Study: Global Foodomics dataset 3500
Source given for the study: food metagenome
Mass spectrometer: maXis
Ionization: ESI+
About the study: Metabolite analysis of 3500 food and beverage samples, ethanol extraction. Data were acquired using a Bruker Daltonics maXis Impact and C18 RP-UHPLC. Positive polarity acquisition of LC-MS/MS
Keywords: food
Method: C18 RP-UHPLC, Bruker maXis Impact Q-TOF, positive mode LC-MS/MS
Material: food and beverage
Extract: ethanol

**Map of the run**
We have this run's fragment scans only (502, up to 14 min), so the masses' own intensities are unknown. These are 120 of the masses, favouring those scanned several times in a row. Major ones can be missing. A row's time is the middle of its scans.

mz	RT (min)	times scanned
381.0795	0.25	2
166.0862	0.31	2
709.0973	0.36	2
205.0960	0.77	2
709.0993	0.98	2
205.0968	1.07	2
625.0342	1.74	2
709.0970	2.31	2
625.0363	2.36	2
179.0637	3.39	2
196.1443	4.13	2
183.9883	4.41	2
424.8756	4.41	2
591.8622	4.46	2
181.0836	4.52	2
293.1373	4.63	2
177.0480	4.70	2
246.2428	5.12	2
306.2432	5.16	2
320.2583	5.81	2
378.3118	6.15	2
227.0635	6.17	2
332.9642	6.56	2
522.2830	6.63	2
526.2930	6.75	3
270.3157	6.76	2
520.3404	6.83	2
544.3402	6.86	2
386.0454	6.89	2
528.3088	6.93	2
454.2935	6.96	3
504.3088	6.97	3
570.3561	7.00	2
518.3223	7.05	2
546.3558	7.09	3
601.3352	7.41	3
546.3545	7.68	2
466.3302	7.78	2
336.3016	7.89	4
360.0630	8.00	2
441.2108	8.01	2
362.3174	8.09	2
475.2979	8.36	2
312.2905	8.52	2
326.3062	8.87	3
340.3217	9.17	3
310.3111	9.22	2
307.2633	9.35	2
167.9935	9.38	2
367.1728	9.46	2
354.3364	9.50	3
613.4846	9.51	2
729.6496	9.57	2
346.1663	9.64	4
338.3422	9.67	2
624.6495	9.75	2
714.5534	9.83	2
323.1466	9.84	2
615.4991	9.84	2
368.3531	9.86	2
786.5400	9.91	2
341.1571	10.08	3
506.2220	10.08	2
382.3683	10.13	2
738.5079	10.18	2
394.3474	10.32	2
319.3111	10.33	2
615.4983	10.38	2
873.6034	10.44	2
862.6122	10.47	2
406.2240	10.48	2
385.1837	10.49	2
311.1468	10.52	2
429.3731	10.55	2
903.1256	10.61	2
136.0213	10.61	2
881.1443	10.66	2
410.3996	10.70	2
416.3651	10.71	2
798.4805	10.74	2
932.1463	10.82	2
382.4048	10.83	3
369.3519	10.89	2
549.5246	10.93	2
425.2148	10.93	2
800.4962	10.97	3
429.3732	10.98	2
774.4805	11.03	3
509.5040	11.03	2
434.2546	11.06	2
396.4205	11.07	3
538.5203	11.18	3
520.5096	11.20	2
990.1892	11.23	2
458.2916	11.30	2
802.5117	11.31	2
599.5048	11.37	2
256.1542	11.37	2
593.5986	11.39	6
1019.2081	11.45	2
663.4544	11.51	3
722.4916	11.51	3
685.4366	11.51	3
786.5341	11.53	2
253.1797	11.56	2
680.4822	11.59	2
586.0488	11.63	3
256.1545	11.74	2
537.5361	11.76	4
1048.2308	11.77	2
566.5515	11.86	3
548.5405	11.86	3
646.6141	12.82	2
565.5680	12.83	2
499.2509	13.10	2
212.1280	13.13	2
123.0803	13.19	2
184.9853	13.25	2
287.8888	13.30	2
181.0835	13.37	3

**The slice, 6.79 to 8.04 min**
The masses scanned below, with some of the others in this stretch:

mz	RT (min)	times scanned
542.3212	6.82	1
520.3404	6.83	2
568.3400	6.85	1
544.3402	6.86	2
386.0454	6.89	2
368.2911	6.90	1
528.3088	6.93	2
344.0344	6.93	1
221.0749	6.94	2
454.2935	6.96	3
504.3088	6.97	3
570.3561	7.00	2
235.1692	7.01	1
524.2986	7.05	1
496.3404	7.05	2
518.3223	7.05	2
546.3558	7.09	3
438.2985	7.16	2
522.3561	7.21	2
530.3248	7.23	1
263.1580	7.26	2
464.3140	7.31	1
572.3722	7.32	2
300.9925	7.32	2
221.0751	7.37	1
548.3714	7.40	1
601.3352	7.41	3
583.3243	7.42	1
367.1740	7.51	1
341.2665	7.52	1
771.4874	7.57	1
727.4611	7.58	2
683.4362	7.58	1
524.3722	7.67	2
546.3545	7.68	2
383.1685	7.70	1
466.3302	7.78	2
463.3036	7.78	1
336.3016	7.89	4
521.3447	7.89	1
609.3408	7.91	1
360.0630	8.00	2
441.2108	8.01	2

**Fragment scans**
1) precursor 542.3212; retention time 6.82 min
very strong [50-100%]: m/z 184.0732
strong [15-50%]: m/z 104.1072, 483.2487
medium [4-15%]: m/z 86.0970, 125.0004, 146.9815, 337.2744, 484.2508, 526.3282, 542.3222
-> Ion formula C26H50NNaO7P+; adduct and structure open. Class: Glycerophospholipids.
Assigned peaks:
- 86.0970 C5H12N+
- 104.1072 C5H14NO+
- 146.9815 C2H5NaO4P+
- 337.2744 C21H37O3+
- 483.2487 C23H41NaO7P+ (loss of C3H9N)
- 542.3222 C26H50NNaO7P+ precursor

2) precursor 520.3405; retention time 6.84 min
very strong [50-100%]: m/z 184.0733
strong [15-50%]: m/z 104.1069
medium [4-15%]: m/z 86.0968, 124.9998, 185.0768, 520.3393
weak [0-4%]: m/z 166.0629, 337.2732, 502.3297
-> Lipid: LPC 18:2 (C26H50NO7P, [M+H]+).
Assigned peaks:
- 86.0968 C5H12N+
- 104.1069 C5H14NO+
- 124.9998 C2H6O4P+
- 184.0733 C5H15NO4P+
- 520.3393 C26H51NO7P+ precursor

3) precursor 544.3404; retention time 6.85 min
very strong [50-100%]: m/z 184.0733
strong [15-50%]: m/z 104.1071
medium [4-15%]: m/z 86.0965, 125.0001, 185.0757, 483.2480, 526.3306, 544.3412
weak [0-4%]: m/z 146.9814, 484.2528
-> Likely the lipid LPC 20:4 (C28H50NO7P, [M+H]+).
Assigned peaks:
- 86.0965 C5H12N+
- 104.1071 C5H14NO+
- 125.0001 C2H6O4P+
- 184.0733 C5H15NO4P+
- 526.3306 C28H49NO6P+ (loss of H2O)
- 544.3412 C28H51NO7P+ precursor

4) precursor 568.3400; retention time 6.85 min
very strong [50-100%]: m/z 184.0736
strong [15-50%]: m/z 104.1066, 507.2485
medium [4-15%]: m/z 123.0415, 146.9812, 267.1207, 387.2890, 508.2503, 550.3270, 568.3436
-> Likely the lipid LPC 22:6 (C30H50NO7P, [M+H]+).
Assigned peaks:
- 104.1066 C5H14NO+
- 184.0736 C5H15NO4P+
- 387.2890 C25H39O3+
- 550.3270 C30H49NO6P+ (loss of H2O)
- 568.3436 C30H51NO7P+ precursor

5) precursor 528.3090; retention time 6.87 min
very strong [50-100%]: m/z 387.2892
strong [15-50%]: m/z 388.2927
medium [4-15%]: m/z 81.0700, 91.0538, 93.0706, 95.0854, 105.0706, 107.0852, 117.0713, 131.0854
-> lysophosphatidylethanolamine; LPE 22:5; C27H46NO7P; [M+H]+. The chain is known only by its carbons and double bonds.
Assigned peaks:
- 81.0700 C6H9+
- 91.0538 C7H7+
- 93.0706 C7H9+
- 95.0854 C7H11+
- 105.0706 C8H9+
- 107.0852 C8H11+
- 131.0854 C10H11+
- 387.2892 C25H39O3+

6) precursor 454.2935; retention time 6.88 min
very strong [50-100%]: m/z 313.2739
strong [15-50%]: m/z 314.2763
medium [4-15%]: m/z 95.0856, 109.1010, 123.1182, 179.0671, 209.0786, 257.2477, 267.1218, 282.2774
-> Lipid: LPE 16:0 (C21H44NO7P, [M+H]+). Branching and the place of the chain on the backbone are not determined.
Assigned peaks:
- 95.0856 C7H11+
- 109.1010 C8H13+
- 257.2477 C16H33O2+
- 313.2739 C19H37O3+

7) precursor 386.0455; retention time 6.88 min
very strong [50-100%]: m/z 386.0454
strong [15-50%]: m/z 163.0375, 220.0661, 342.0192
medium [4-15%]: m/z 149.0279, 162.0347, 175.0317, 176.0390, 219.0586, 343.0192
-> C18H16N3OS3+; most likely C18H15N3OS3 as [M+H]+. No structure assigned.
Assigned peaks:
- 175.0317 C9H7N2S+
- 219.0586 C11H11N2OS+
- 220.0661 C11H12N2OS+•
- 342.0192 C16H12N3S3+ (loss of C2H4O)
- 386.0454 C18H16N3OS3+ precursor
Candidates for C18H15N3OS3 [M+H]+, with the chance of each:
- c1ccc2sc(Sc3ccc4nc(N5CCOCC5)sc4c3)nc2c1 (in silico) (0.11)
- c1ccc2sc(Sc3cc4c(N5CCOCC5)nccc4s3)nc2c1 (in silico) (0.03)
- something else (0.86)

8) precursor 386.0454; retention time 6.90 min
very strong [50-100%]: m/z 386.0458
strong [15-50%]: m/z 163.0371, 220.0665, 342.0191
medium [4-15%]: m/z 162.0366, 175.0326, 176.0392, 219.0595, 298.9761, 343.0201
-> C18H16N3OS3+; most likely C18H15N3OS3 as [M+H]+. No structure assigned.
Assigned peaks:
- 162.0366 C9H8NS+
- 175.0326 C9H7N2S+
- 219.0595 C11H11N2OS+
- 220.0665 C11H12N2OS+•
- 342.0191 C16H12N3S3+ (loss of C2H4O)
- 386.0458 C18H16N3OS3+ precursor
Candidates for C18H15N3OS3 [M+H]+, with the chance of each:
- c1ccc2sc(Sc3ccc4nc(N5CCOCC5)sc4c3)nc2c1 (in silico) (0.11)
- c1ccc2sc(Sc3cc4c(N5CCOCC5)nccc4s3)nc2c1 (in silico) (0.03)
- something else (0.86)

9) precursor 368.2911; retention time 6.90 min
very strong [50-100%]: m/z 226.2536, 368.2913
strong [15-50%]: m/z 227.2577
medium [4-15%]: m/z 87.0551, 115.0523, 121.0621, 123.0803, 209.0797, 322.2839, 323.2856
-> Losses from the precursor: CH2O2 to 322.2839. Tentative formulas, best first: C20H38N3O3+, score 0.85. The first would be C20H37N3O3 as [M+H]+. Under C20H38N3O3+: fragment formulas: 322.2839 C19H36N3O+, 226.2536 C15H32N+, 87.0551 C3H7N2O+. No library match.

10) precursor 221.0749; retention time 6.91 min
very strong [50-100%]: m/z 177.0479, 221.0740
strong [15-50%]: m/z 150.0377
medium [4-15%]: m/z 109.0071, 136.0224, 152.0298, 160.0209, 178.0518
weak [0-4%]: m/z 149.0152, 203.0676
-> 2-(4-Morpholinyl)benzothiazole, c1ccc2sc(N3CCOCC3)nc2c1; C11H12N2OS, [M+H]+. No standard was run.
Assigned peaks:
- 136.0224 C7H6NS+ (*c1nc2ccccc2s1)
- 150.0377 C8H8NS+ (loss of C3H5NO)
- 160.0209 C9H6NS+ (loss of C2H7NO)
- 177.0479 C9H9N2S+ (loss of C2H4O)
- 221.0740 C11H13N2OS+ precursor
Candidates for C11H12N2OS [M+H]+, with the chance of each:
- 2-(4-Morpholinyl)benzothiazole, c1ccc2sc(N3CCOCC3)nc2c1 (0.92)
- something else (0.08)

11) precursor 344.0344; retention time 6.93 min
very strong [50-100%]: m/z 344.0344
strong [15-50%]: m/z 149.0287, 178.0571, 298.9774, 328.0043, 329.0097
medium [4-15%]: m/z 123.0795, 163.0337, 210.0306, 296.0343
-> C16H14N3S3+; most likely C16H13N3S3 as [M+H]+. No structure assigned.
Assigned peaks:
- 149.0287 C8H7NS+•
- 328.0043 C15H10N3S3+ (loss of CH4)
- 329.0097 C15H11N3S3+•
- 344.0344 C16H14N3S3+ precursor
Candidates for C16H13N3S3 [M+H]+, with the chance of each:
- CN(C)c1nc2ccc(Sc3nc4ccccc4s3)cc2s1 (in silico) (0.14)
- CN(C)c1ccc2nc(Sc3nc4ccccc4s3)sc2c1 (in silico) (0.04)
- something else (0.82)

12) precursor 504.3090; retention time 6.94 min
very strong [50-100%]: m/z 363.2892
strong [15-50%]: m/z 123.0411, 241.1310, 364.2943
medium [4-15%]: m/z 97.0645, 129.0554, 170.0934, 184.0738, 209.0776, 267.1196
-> Ion formula C25H47NO7P+; adduct and structure open.
Assigned peaks:
- 97.0645 C6H9O+
- 129.0554 C6H9O3+
- 170.0934 C5H17NO3P+
- 184.0738 C5H15NO4P+
- 241.1310 C12H19NO4+•
- 363.2892 C23H39O3+

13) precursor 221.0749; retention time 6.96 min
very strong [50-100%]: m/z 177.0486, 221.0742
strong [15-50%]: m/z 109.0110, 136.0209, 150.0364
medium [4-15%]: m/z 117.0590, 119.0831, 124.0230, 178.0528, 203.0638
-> Neutral formula C11H12N2OS ([M+H]+); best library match 2-(4-Morpholinyl)benzothiazole, SMILES C1CN(c2nc3ccccc3s2)CCO1.
Assigned peaks:
- 109.0110 C6H5S+
- 136.0209 C7H6NS+ (*c1nc2ccccc2s1)
- 150.0364 C8H8NS+ (loss of C3H5NO)
- 177.0486 C9H9N2S+ (loss of C2H4O)
- 203.0638 C11H11N2S+ (loss of H2O)
- 221.0742 C11H13N2OS+ precursor

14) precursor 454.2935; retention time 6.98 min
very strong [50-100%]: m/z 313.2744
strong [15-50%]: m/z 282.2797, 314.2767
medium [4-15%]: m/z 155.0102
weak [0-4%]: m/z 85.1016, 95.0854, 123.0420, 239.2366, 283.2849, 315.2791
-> Fragments are those of a lysophosphatidylethanolamine. Mass fits LPE 16:0, C21H44NO7P, as [M+H]+. The spectrum gives chain length, not branching or attachment site.
Assigned peaks:
- 155.0102 C3H8O5P+
- 282.2797 C18H36NO+
- 313.2744 C19H37O3+

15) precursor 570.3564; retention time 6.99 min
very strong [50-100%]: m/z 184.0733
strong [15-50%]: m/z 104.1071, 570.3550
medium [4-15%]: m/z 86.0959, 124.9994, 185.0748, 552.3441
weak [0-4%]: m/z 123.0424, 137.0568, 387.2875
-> lysophosphatidylcholine; LPC 22:5; C30H52NO7P; [M+H]+.
Assigned peaks:
- 86.0959 C5H12N+
- 104.1071 C5H14NO+
- 124.9994 C2H6O4P+
- 184.0733 C5H15NO4P+
- 552.3441 C30H51NO6P+ (loss of H2O)
- 570.3550 C30H53NO7P+ precursor

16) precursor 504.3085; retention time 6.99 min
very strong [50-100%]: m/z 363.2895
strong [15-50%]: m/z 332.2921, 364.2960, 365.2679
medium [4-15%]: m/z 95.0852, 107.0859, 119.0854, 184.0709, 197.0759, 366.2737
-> Ion formula C25H47NO7P+; adduct and structure open.
Assigned peaks:
- 95.0852 C7H11+
- 107.0859 C8H11+
- 119.0854 C9H11+
- 363.2895 C23H39O3+
- 364.2960 C19H43NO3P+
- 365.2679 C22H37O4+

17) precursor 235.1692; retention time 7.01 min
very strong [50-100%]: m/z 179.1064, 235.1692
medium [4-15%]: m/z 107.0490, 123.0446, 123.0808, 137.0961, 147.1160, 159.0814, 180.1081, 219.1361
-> Likely 3,5-Ditert-butyl-4-hydroxybenzaldehyde, CC(C)(C)c1cc(C=O)cc(C(C)(C)C)c1O (C15H22O2, [M+H]+).
Assigned peaks:
- 107.0490 C7H7O+
- 137.0961 C9H13O+ (loss of C6H10O)
- 147.1160 C11H15+ (loss of C4H8O2)
- 179.1064 C11H15O2+ (*c1cc(C=O)cc(C(C)(C)C)c1O)
- 235.1692 C15H23O2+ precursor
Candidates for C15H22O2 [M+H]+, with the chance of each:
- 3,5-Ditert-butyl-4-hydroxybenzaldehyde, CC(C)(C)c1cc(C=O)cc(C(C)(C)C)c1O (0.88)
- 3,5-Di-tert-butylsalicylaldehyde, CC(C)(C)c1cc(C=O)c(O)c(C(C)(C)C)c1 (0.05)
- something else (0.07)

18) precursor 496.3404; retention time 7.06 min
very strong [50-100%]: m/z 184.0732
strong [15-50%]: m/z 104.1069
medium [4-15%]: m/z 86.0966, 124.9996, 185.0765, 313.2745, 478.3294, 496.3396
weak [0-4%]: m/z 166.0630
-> Fragments are those of a lysophosphatidylcholine. Mass fits LPC 16:0, C24H50NO7P, as [M+H]+.
Assigned peaks:
- 86.0966 C5H12N+
- 104.1069 C5H14NO+
- 124.9996 C2H6O4P+
- 184.0732 C5H15NO4P+
- 313.2745 C19H37O3+
- 478.3294 C24H49NO6P+ (loss of H2O)
- 496.3396 C24H51NO7P+ precursor

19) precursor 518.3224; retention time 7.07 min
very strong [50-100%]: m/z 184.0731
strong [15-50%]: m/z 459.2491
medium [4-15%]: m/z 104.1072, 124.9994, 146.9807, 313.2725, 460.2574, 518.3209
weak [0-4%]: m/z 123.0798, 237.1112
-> Elutes with scan 18, and the two masses fit one molecule, C24H50NO7P, as [M+H]+ there and [M+Na]+ here. So this ion is probably C24H50NNaO7P+.
Assigned peaks:
- 104.1072 C5H14NO+
- 313.2725 C19H37O3+
- 459.2491 C21H41NaO7P+ (loss of C3H9N)
- 518.3209 C24H50NNaO7P+ precursor

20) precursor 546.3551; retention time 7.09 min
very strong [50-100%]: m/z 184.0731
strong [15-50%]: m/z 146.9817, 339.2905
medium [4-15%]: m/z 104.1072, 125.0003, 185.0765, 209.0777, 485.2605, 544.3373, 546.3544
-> Tentatively the lipid LPC 20:3 (C28H52NO7P, [M+H]+).
Assigned peaks:
- 104.1072 C5H14NO+
- 125.0003 C2H6O4P+
- 184.0731 C5H15NO4P+
- 339.2905 C21H39O3+
- 546.3544 C28H53NO7P+ precursor

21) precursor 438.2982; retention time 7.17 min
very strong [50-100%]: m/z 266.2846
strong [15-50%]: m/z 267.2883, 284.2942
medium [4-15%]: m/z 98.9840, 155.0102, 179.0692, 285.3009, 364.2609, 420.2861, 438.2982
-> C21H44NO6P, [M+H]+: LPE O-16:1 or an isomer (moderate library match).
Assigned peaks:
- 98.9840 H4O4P+
- 155.0102 C3H8O5P+
- 266.2846 C18H36N+
- 284.2942 C18H38NO+
- 364.2609 C18H39NO4P+ (loss of C3H6O2)
- 420.2861 C21H43NO5P+ (loss of H2O)
- 438.2982 C21H45NO6P+ precursor

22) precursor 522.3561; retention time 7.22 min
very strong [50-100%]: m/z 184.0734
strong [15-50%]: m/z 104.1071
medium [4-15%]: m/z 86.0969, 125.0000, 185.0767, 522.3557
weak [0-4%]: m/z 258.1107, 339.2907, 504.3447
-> LPC 18:1, C26H52NO7P, [M+H]+; lysophosphatidylcholine by its class-specific fragments. The chain is known only by its carbons and double bonds.
Assigned peaks:
- 86.0969 C5H12N+
- 104.1071 C5H14NO+
- 125.0000 C2H6O4P+
- 184.0734 C5H15NO4P+
- 522.3557 C26H53NO7P+ precursor

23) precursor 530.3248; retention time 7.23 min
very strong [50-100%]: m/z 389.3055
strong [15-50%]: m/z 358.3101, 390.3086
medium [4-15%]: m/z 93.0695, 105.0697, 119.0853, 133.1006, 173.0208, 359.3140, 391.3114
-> Fragments are those of a lysophosphatidylethanolamine. Mass fits LPE 22:4, C27H48NO7P, as [M+H]+. The chain is known only by its carbons and double bonds.
Assigned peaks:
- 93.0695 C7H9+
- 105.0697 C8H9+
- 119.0853 C9H11+
- 133.1006 C10H13+
- 173.0208 C3H10O6P+
- 358.3101 C24H40NO+
- 389.3055 C25H41O3+

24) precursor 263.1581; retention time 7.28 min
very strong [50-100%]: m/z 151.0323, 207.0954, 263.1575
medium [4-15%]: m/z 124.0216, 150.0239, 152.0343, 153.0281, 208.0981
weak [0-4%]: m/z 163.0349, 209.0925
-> Tentatively N,N-dibutyl-1,3-benzothiazol-2-amine, CCCCN(CCCC)c1nc2ccccc2s1 (C15H22N2S, [M+H]+).
Assigned peaks:
- 124.0216 C6H6NS+
- 151.0323 C7H7N2S+
- 207.0954 C11H15N2S+ (loss of C4H8)
- 263.1575 C15H23N2S+ precursor
Candidates for C15H22N2S [M+H]+, with the chance of each:
- N,N-dibutyl-1,3-benzothiazol-2-amine, CCCCN(CCCC)c1nc2ccccc2s1 (0.52)
- N,N-bis(2-methylpropyl)-1,3-benzothiazol-2-amine, CC(C)CN(CC(C)C)c1nc2ccccc2s1 (0.04)
- something else (0.44)

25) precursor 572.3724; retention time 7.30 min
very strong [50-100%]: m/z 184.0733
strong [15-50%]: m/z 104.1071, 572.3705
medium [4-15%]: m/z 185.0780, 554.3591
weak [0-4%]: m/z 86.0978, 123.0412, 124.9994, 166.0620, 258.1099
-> Level 3: LPC 22:4 | C30H54NO7P | [M+H]+. Double-bond position and branching are not determined.
Assigned peaks:
- 104.1071 C5H14NO+
- 184.0733 C5H15NO4P+
- 554.3591 C30H53NO6P+ (loss of H2O)
- 572.3705 C30H55NO7P+ precursor

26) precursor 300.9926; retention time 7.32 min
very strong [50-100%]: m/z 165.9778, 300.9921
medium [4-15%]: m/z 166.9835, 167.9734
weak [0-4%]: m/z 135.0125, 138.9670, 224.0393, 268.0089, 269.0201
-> C14H9N2S3+; most likely C14H8N2S3 as [M+H]+. No structure assigned.
Assigned peaks:
- 165.9778 C7H4NS2+
- 300.9921 C14H9N2S3+ precursor
Candidates for C14H8N2S3 [M+H]+, with the chance of each:
- 2-(1,3-benzothiazol-2-ylsulfanyl)-1,3-benzothiazole, c1ccc2sc(Sc3nc4ccccc4s3)nc2c1 (0.31)
- 1-isothiocyanato-4-(4-isothiocyanatophenyl)sulfanylbenzene, S=C=Nc1ccc(Sc2ccc(N=C=S)cc2)cc1 (0.06)
- something else (0.63)

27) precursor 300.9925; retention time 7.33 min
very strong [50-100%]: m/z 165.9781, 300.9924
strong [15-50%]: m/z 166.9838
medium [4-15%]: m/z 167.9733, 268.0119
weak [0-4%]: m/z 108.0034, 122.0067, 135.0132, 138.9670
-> C14H9N2S3+; most likely C14H8N2S3 as [M+H]+. No structure assigned.
Assigned peaks:
- 165.9781 C7H4NS2+
- 300.9924 C14H9N2S3+ precursor
Candidates for C14H8N2S3 [M+H]+, with the chance of each:
- 2-(1,3-benzothiazol-2-ylsulfanyl)-1,3-benzothiazole, c1ccc2sc(Sc3nc4ccccc4s3)nc2c1 (0.31)
- 1-isothiocyanato-4-(4-isothiocyanatophenyl)sulfanylbenzene, S=C=Nc1ccc(Sc2ccc(N=C=S)cc2)cc1 (0.06)
- something else (0.63)

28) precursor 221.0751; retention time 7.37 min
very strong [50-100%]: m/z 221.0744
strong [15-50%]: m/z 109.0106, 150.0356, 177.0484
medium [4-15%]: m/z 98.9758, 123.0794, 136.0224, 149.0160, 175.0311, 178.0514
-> Tentative composition C11H13N2OS+. This spectrum alone may not be enough to confirm it.
Assigned peaks:
- 109.0106 C6H5S+
- 136.0224 C7H6NS+ (loss of C4H7NO)
- 149.0160 C7H5N2S+ (loss of C4H8O)
- 177.0484 C9H9N2S+ (loss of C2H4O)
- 221.0744 C11H13N2OS+ precursor
Candidates for C11H12N2OS [M+H]+, with the chance of each:
- 2-(4-Morpholinyl)benzothiazole, c1ccc2sc(N3CCOCC3)nc2c1 (0.35)
- something else (0.65)

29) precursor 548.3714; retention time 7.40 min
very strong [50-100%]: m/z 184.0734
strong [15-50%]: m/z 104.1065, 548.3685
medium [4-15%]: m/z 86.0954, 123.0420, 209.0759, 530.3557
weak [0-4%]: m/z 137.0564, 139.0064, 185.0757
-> C28H55NO7P+; most likely C28H54NO7P as [M+H]+. No structure assigned.
Assigned peaks:
- 86.0954 C5H12N+
- 104.1065 C5H14NO+
- 184.0734 C5H15NO4P+
- 548.3685 C28H55NO7P+ precursor

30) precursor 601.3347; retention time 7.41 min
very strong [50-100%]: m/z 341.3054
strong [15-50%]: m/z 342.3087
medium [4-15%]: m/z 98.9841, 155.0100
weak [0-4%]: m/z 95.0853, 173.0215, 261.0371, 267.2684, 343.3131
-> Likely the lipid LPI 18:0 (C27H53O12P, [M+H]+).
Assigned peaks:
- 98.9841 H4O4P+
- 155.0100 C3H8O5P+
- 341.3054 C21H41O3+

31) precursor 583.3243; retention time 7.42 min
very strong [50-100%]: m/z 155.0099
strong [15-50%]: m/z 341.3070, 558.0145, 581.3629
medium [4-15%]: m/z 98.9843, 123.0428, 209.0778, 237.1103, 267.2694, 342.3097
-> Likely the lipid LPI 18:0 (C27H53O12P, [M+H-H2O]+). This scan alone may not settle the call.
Assigned peaks:
- 98.9843 H4O4P+
- 155.0099 C3H8O5P+
- 267.2694 C18H35O+

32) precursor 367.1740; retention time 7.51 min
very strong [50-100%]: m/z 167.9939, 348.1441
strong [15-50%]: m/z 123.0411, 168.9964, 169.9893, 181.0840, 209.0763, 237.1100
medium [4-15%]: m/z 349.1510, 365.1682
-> Tentative composition C17H28NaO7+. This spectrum alone may not be enough to confirm it. Much of the strong signal is not assigned to this ion.

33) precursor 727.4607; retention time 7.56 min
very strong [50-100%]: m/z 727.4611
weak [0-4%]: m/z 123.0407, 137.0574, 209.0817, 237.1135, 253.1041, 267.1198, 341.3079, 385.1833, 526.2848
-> C37H68NaO12+; most likely C37H68O12 as [M+Na]+. No structure assigned. Another ion of the same compound would help confirm this.
Assigned peaks:
- 137.0574 C6H10NaO2+
- 209.0817 C11H13O4+
- 253.1041 C11H18NaO5+
- 267.1198 C12H20NaO5+
- 385.1833 C17H30NaO8+
- 727.4611 C37H68NaO12+ precursor

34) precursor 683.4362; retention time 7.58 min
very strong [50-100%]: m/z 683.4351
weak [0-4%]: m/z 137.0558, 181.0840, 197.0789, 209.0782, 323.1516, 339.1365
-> Tentatively CCCCCCCCCc1ccc(OCCOCCOCCOCCOCCOCCOCCOCCOCCOCCO)cc1 or a related isomer (C35H64O11, [M+Na]+). Another ion of the same compound would help confirm this.
Assigned peaks:
- 181.0840 C8H14NaO3+
- 197.0789 C8H14NaO4+
- 209.0782 C9H14NaO4+
- 683.4351 C35H64NaO11+ precursor

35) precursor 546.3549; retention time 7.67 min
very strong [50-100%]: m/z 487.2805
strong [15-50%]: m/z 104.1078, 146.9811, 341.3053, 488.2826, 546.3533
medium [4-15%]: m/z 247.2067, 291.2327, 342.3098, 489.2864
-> Level 3: C26H54NO7P | [M+Na]+ | LPC 18:0 or isomer. Branching and the place of the chain on the backbone are not determined.
Assigned peaks:
- 104.1078 C5H14NO+
- 146.9811 C2H5NaO4P+
- 341.3053 C21H41O3+
- 487.2805 C23H45NaO7P+ (loss of C3H9N)
- 546.3533 C26H54NNaO7P+ precursor

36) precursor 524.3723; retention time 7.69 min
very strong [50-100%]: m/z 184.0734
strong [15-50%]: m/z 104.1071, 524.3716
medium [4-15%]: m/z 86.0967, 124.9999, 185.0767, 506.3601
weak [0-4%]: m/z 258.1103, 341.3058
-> Elutes with scan 35, and the two masses fit one molecule, C26H54NO7P, as [M+Na]+ there and [M+H]+ here. lysophosphatidylcholine; LPC 18:0; C26H54NO7P; [M+H]+. Branching and the place of the chain on the backbone are not determined.
Assigned peaks:
- 86.0967 C5H12N+
- 104.1071 C5H14NO+
- 124.9999 C2H6O4P+
- 184.0734 C5H15NO4P+
- 506.3601 C26H53NO6P+ (loss of H2O)
- 524.3716 C26H55NO7P+ precursor

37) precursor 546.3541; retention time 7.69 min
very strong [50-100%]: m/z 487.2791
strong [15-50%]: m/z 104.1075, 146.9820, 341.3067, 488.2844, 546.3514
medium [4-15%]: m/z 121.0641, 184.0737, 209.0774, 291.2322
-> Comes out with scan 36, and the two masses fit one molecule, C26H54NO7P, as [M+H]+ there and [M+Na]+ here. Likely the lipid LPC 18:0 (C26H54NO7P, [M+Na]+).
Assigned peaks:
- 104.1075 C5H14NO+
- 121.0641 C8H9O+
- 146.9820 C2H5NaO4P+
- 291.2322 C19H31O2+
- 341.3067 C21H41O3+
- 487.2791 C23H45NaO7P+ (loss of C3H9N)
- 546.3514 C26H54NNaO7P+ precursor

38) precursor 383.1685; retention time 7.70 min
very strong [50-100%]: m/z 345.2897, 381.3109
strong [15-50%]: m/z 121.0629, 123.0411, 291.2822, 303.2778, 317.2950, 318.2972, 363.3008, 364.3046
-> No confident formula. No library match.

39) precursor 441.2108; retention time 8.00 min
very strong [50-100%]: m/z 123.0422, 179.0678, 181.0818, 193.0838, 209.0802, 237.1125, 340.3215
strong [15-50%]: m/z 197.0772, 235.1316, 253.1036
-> No confident formula. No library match.

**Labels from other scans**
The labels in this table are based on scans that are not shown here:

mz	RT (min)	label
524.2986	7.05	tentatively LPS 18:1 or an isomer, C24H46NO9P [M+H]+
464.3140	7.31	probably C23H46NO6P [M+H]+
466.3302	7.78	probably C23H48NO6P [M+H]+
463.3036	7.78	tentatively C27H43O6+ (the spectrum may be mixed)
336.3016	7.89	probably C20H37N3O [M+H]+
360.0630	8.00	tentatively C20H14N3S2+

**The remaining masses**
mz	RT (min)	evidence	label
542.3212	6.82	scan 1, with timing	probably [M+Na]+ of the molecule that gives 520.3404 (LPC 18:2)
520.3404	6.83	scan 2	LPC 18:2, C26H50NO7P [M+H]+
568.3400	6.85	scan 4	likely LPC 22:6, C30H50NO7P [M+H]+
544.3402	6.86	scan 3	likely LPC 20:4, C28H50NO7P [M+H]+
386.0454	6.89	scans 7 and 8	probably C18H15N3OS3 [M+H]+
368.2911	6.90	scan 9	unknown
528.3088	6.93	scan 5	LPE 22:5, C27H46NO7P [M+H]+
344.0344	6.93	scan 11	probably C16H13N3S3 [M+H]+
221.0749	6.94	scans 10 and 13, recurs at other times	2-(4-Morpholinyl)benzothiazole, C11H12N2OS [M+H]+, usually a lab contaminant (perhaps background, or a peak's tail)
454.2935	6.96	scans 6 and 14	LPE 16:0, C21H44NO7P [M+H]+
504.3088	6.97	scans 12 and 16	C25H47NO7P+
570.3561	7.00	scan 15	LPC 22:5, C30H52NO7P [M+H]+
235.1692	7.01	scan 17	likely 3,5-Ditert-butyl-4-hydroxybenzaldehyde, C15H22O2 [M+H]+, usually a lab contaminant
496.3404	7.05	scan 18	LPC 16:0, C24H50NO7P [M+H]+
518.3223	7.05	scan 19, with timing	probably [M+Na]+ of the molecule that gives 496.3404 (LPC 16:0)
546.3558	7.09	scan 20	tentatively LPC 20:3, C28H52NO7P [M+H]+
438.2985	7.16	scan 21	tentatively LPE O-16:1 or an isomer, C21H44NO6P [M+H]+
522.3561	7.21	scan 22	LPC 18:1, C26H52NO7P [M+H]+
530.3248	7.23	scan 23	LPE 22:4, C27H48NO7P [M+H]+
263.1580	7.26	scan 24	tentatively N,N-dibutyl-1,3-benzothiazol-2-amine, C15H22N2S [M+H]+, usually a lab contaminant
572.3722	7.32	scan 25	LPC 22:4, C30H54NO7P [M+H]+
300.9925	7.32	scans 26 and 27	probably C14H8N2S3 [M+H]+
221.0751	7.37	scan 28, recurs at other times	tentatively C11H13N2OS+ (perhaps background, or a peak's tail)
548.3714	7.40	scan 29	probably C28H54NO7P [M+H]+
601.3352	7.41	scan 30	likely LPI 18:0, C27H53O12P [M+H]+
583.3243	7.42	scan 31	likely LPI 18:0, C27H53O12P [M+H-H2O]+
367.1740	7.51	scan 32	tentatively C17H28NaO7+ (the spectrum may be mixed)
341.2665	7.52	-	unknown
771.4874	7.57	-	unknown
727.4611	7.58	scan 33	probably C37H68O12 [M+Na]+
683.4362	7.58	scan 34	tentatively CCCCCCCCCc1ccc(OCCOCCOCCOCCOCCOCCOCCOCCOCCOCCO)cc1 or an isomer, C35H64O11 [M+Na]+, usually a lab contaminant
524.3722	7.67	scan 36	LPC 18:0, C26H54NO7P [M+H]+
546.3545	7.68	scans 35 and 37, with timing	probably [M+Na]+ of the molecule that gives 524.3722 (LPC 18:0)
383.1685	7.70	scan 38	unknown
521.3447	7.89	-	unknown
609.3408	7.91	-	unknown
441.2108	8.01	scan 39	unknown

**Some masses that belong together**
- At 6.83 min, 2 masses probably come from one molecule, LPC 18:2 (C26H50NO7P): 520.3404 [M+H]+ and 542.3212 [M+Na]+.
- At 7.05 min, 2 masses probably come from one molecule, LPC 16:0 (C24H50NO7P): 496.3404 [M+H]+ and 518.3223 [M+Na]+.
- At 7.67 min, 2 masses probably come from one molecule, LPC 18:0 (C26H54NO7P): 524.3722 [M+H]+ and 546.3545 [M+Na]+.